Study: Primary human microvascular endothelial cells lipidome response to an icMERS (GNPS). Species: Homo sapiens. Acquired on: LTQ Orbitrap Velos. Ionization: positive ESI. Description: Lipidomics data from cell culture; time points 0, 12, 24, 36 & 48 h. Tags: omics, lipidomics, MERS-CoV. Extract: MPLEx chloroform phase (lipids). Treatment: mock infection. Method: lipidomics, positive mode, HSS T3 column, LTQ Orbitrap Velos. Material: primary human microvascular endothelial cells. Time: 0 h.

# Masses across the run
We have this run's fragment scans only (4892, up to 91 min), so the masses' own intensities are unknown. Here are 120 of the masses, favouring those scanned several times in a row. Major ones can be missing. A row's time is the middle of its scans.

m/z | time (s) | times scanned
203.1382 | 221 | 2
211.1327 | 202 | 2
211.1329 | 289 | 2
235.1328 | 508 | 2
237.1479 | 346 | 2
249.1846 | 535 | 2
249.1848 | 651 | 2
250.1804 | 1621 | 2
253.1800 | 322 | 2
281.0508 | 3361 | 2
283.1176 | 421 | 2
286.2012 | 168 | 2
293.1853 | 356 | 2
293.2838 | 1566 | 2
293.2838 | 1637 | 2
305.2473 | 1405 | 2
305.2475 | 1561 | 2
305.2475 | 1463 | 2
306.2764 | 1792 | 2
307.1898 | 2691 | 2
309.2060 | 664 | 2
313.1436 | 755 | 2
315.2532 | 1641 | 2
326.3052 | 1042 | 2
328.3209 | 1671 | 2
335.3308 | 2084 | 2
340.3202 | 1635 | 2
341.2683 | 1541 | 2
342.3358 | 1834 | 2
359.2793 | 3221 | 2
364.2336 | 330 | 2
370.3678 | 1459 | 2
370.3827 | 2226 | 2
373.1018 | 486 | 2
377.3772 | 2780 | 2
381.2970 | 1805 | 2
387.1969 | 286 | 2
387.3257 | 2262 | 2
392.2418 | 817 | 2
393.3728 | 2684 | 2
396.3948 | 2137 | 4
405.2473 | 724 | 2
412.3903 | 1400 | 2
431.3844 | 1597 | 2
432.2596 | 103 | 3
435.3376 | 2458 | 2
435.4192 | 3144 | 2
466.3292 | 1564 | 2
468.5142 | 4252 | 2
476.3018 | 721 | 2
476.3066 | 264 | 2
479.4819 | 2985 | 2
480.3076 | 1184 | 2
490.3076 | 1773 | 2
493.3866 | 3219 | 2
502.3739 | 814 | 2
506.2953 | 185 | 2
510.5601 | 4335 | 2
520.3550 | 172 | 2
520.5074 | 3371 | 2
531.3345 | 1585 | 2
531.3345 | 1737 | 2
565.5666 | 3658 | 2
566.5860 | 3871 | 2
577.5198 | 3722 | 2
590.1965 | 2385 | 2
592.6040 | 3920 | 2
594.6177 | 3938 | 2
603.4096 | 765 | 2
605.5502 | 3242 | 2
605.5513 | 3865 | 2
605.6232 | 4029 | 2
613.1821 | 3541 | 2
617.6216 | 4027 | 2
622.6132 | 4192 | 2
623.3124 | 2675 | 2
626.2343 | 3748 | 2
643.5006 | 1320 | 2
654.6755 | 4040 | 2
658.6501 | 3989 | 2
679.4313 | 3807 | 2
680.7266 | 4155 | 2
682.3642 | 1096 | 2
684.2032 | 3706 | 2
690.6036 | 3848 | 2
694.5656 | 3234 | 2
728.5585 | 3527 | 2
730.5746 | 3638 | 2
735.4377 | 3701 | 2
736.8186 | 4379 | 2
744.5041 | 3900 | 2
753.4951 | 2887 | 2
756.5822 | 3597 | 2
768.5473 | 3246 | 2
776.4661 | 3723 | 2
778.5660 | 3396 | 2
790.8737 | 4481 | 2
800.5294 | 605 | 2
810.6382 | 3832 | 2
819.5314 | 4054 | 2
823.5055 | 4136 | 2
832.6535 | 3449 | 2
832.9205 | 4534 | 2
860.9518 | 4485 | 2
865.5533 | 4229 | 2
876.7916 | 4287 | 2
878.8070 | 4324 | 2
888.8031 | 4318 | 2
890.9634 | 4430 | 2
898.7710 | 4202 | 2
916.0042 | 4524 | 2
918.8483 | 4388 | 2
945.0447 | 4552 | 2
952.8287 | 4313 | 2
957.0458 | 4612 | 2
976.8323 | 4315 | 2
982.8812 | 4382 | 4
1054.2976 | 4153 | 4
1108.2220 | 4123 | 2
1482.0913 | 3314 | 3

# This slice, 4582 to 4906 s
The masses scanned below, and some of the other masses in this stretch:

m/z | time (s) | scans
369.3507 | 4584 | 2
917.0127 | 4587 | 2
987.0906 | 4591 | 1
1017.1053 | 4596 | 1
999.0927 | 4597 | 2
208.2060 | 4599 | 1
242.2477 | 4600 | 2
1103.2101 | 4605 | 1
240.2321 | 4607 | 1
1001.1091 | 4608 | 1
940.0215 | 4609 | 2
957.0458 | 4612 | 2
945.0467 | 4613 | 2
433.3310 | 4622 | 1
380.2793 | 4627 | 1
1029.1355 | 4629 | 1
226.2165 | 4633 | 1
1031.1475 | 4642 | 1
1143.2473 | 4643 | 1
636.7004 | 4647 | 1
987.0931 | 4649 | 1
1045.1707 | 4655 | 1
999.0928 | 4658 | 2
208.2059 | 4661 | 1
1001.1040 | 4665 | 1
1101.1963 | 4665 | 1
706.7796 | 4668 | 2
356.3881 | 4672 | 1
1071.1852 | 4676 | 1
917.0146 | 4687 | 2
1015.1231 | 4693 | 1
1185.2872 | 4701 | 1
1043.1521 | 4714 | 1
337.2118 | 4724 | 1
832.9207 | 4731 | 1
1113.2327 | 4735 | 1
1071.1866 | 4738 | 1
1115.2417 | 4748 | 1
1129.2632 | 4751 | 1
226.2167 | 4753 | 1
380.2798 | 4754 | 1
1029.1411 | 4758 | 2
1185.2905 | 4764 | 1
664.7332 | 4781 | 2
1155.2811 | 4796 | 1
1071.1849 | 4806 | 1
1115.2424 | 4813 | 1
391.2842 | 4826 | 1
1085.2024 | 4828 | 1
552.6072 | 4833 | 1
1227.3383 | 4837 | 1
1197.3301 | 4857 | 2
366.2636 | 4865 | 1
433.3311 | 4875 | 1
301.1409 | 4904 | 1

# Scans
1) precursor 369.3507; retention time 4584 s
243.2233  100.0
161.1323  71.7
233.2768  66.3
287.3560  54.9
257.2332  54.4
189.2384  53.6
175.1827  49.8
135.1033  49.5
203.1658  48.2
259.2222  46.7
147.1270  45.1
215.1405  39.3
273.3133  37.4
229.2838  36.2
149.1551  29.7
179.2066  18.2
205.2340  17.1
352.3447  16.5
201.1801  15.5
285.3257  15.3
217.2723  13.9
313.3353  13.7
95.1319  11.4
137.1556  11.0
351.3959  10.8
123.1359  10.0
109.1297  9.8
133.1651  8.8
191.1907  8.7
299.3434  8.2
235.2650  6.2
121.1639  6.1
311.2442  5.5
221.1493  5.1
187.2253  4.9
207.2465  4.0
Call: The ion is C27H45+. This scan alone may not settle the call. Some main peaks are unassigned, so the spectrum may be mixed.

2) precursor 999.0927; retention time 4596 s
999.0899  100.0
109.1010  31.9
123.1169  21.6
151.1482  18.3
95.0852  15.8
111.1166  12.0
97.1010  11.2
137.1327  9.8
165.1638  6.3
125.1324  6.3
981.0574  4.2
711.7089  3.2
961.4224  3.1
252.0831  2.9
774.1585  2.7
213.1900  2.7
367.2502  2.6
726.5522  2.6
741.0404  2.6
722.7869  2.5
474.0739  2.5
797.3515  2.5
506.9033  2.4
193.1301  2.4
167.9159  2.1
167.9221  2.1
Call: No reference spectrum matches. No confident formula. Small ions: 165.1638 C12H21+, 151.1482 C11H19+, 137.1327 C10H17+, 125.1324 C9H17+, 123.1169 C9H15+, 111.1166 C8H15+, 109.1010 C8H13+, 97.1010 C7H13+, 95.0852 C7H11+.

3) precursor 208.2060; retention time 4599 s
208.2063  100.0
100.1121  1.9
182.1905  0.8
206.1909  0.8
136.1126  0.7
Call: The ion is C14H26N+. (p = 0.99).
Annotated peaks: 100.1121: C6H14N+ | 136.1126: C9H14N+ | 182.1905: C12H24N+ | 208.2063: precursor

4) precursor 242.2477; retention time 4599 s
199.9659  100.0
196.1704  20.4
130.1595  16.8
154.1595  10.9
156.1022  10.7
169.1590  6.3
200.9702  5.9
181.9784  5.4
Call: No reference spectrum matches. No confident formula. Small ions: 169.1590 C11H21O+, 154.1595 C10H20N+, 130.1595 C8H20N+.

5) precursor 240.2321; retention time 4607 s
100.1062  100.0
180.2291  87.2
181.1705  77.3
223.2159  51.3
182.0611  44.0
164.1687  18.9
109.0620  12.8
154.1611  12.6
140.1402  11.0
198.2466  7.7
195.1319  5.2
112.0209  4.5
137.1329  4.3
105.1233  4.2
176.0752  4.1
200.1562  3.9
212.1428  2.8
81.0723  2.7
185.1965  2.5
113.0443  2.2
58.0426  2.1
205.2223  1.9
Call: Tentative composition C15H30NO+. This scan alone may not settle the call. Some main peaks are unassigned, so the spectrum may be mixed.

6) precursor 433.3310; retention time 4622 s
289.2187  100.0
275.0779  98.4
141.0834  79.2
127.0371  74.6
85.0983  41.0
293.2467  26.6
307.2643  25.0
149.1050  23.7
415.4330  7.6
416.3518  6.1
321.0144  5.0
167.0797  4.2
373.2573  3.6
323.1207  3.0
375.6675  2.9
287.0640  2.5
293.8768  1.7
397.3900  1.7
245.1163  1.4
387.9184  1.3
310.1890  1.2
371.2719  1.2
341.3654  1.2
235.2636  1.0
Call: Tentative composition C27H45O4+. This scan alone may not settle the call. Some main peaks are unassigned, so the spectrum may be mixed.

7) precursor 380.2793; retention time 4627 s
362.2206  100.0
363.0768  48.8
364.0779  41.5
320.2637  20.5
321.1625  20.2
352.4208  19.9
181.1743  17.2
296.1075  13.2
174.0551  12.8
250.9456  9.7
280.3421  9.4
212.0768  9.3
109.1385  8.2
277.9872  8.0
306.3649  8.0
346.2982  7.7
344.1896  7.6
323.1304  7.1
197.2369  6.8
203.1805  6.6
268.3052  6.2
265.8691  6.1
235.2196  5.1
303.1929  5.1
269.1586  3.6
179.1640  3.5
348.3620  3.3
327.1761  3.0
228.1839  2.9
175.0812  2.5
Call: Tentative composition C22H38NO4+. Some main peaks are unassigned, so the spectrum may be mixed.

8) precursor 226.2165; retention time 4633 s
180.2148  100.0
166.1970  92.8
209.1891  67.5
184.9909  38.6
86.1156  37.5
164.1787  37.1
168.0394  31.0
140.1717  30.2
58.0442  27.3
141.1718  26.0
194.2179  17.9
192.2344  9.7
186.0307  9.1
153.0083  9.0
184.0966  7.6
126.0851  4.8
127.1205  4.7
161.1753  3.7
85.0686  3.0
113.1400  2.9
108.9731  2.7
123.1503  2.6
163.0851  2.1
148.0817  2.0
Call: Tentative composition C14H28NO+. Some main peaks are unassigned, so the spectrum may be mixed.

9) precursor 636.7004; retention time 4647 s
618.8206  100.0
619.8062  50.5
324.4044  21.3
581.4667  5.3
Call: Likely inorganic or metal-containing ion. (p = 0.80)

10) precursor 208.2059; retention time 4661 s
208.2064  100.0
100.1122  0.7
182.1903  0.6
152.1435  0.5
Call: The ion is C14H26N+. (p = 0.99).
Annotated peaks: 100.1122: C6H14N+ | 152.1435: C10H18N+ | 182.1903: C12H24N+ | 208.2064: precursor

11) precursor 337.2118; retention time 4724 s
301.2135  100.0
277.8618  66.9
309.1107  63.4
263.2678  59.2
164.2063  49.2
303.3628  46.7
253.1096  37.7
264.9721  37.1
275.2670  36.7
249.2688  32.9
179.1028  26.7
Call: C18H29N2O4+; most likely C18H28N2O4 as [M+H]+. No structure assigned. Some main peaks are unassigned, so the spectrum may be mixed.

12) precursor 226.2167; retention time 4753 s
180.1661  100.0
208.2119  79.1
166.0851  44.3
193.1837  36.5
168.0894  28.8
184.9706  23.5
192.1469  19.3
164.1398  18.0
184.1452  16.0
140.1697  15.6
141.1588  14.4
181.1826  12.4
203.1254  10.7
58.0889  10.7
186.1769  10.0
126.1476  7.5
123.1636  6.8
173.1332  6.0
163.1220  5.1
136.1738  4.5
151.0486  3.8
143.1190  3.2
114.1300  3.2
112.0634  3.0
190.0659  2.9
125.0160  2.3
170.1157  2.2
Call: Tentative composition C14H28NO+. This ion alone may not settle the call. Some main peaks are unassigned, so the spectrum may be mixed.

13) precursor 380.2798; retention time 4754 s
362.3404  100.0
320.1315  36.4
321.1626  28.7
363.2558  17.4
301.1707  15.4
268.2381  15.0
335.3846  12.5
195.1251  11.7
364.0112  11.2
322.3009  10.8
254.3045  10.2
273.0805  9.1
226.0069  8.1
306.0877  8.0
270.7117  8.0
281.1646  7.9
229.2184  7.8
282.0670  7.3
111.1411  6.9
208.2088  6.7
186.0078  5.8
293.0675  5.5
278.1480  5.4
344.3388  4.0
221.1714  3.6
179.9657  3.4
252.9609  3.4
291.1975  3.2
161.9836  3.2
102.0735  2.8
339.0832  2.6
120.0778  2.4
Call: Tentative composition C22H38NO4+. Some main peaks are unassigned, so the spectrum may be mixed.

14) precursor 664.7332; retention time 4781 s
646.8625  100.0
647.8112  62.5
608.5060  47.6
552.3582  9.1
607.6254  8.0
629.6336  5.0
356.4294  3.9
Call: Likely inorganic or metal-containing ion. (p = 0.65)

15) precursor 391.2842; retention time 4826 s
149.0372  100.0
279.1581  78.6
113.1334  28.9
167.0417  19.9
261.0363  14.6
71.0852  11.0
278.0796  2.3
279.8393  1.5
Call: Tentative composition C24H39O4+.

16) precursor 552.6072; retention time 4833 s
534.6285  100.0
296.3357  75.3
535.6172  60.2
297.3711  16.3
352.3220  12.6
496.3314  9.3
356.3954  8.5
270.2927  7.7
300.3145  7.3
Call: Likely inorganic or metal-containing ion. (p = 0.80)

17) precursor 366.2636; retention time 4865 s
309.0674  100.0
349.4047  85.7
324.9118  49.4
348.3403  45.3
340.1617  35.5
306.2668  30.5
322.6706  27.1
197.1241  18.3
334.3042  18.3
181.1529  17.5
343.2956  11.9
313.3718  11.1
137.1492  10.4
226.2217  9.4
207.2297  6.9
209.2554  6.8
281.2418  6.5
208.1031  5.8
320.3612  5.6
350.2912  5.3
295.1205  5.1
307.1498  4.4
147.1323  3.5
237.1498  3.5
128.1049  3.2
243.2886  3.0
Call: Tentative composition C21H36NO4+. This scan alone may not settle the call. Some main peaks are unassigned, so the spectrum may be mixed.

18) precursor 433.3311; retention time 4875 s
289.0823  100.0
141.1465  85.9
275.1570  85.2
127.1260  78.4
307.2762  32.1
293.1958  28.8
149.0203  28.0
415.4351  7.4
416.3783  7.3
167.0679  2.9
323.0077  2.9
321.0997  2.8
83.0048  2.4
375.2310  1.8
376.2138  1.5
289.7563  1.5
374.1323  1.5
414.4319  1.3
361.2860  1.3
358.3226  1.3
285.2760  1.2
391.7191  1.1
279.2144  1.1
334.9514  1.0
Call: The ion is C27H45O4+. This scan alone may not settle the call. Some main peaks are unassigned, so the spectrum may be mixed.

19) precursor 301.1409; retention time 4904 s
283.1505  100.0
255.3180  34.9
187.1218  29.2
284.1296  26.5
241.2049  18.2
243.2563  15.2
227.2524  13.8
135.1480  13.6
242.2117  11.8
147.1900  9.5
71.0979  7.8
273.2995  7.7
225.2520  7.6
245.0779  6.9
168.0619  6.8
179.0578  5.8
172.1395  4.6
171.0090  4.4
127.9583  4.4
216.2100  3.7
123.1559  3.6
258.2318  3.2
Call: Tentative composition C16H22NaO4+. Some main peaks are unassigned, so the spectrum may be mixed.

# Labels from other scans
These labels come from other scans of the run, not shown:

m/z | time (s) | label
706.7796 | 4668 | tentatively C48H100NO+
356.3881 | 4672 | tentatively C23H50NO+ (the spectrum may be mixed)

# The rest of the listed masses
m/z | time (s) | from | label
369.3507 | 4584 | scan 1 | probably C27H45+ (the spectrum may be mixed)
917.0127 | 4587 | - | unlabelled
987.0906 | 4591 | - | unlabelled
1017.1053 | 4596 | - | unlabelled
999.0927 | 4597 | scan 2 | unlabelled
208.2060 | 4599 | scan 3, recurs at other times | C14H26N+ (perhaps background, or a peak's tail)
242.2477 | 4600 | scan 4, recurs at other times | unlabelled (perhaps background, or a peak's tail)
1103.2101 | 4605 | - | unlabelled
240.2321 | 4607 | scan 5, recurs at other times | tentatively C15H30NO+ (the spectrum may be mixed) (perhaps background, or a peak's tail)
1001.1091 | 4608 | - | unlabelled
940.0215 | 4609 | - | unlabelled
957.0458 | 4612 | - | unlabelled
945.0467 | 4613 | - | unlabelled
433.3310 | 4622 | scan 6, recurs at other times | tentatively C27H45O4+ (the spectrum may be mixed) (perhaps background, or a peak's tail)
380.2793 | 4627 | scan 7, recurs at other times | tentatively C22H38NO4+ (the spectrum may be mixed) (perhaps background, or a peak's tail)
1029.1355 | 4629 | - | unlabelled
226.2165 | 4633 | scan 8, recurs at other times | tentatively C14H28NO+ (the spectrum may be mixed) (perhaps background, or a peak's tail)
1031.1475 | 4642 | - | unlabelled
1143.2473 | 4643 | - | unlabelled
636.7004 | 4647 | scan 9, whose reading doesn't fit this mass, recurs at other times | unlabelled (perhaps background, or a peak's tail)
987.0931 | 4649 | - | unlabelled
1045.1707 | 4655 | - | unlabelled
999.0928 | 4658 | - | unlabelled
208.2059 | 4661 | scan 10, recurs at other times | C14H26N+ (perhaps background, or a peak's tail)
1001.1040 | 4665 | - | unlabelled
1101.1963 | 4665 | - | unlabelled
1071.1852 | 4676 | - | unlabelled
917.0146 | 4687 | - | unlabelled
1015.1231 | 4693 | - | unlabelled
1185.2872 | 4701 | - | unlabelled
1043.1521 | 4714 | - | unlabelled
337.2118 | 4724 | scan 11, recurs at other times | probably C18H28N2O4 [M+H]+ (the spectrum may be mixed) (perhaps background, or a peak's tail)
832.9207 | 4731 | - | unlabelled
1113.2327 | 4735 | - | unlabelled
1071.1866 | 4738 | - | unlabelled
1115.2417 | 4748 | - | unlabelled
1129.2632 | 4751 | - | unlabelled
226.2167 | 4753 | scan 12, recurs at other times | tentatively C14H28NO+ (the spectrum may be mixed) (perhaps background, or a peak's tail)
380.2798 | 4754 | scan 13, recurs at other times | tentatively C22H38NO4+ (the spectrum may be mixed) (perhaps background, or a peak's tail)
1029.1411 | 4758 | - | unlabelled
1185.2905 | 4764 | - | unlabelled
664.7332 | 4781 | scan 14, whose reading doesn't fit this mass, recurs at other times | unlabelled (perhaps background, or a peak's tail)
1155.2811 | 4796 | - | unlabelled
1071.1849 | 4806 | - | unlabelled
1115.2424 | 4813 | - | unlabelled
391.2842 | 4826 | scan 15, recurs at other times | tentatively C24H39O4+ (perhaps background, or a peak's tail)
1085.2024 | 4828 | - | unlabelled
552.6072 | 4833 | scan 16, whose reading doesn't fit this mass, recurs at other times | unlabelled (perhaps background, or a peak's tail)
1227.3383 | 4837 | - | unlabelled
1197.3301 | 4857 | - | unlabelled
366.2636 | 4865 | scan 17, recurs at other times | tentatively C21H36NO4+ (the spectrum may be mixed) (perhaps background, or a peak's tail)
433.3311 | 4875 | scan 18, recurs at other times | probably C27H45O4+ (the spectrum may be mixed) (perhaps background, or a peak's tail)
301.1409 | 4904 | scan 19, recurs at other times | tentatively C16H22NaO4+ (the spectrum may be mixed) (perhaps background, or a peak's tail)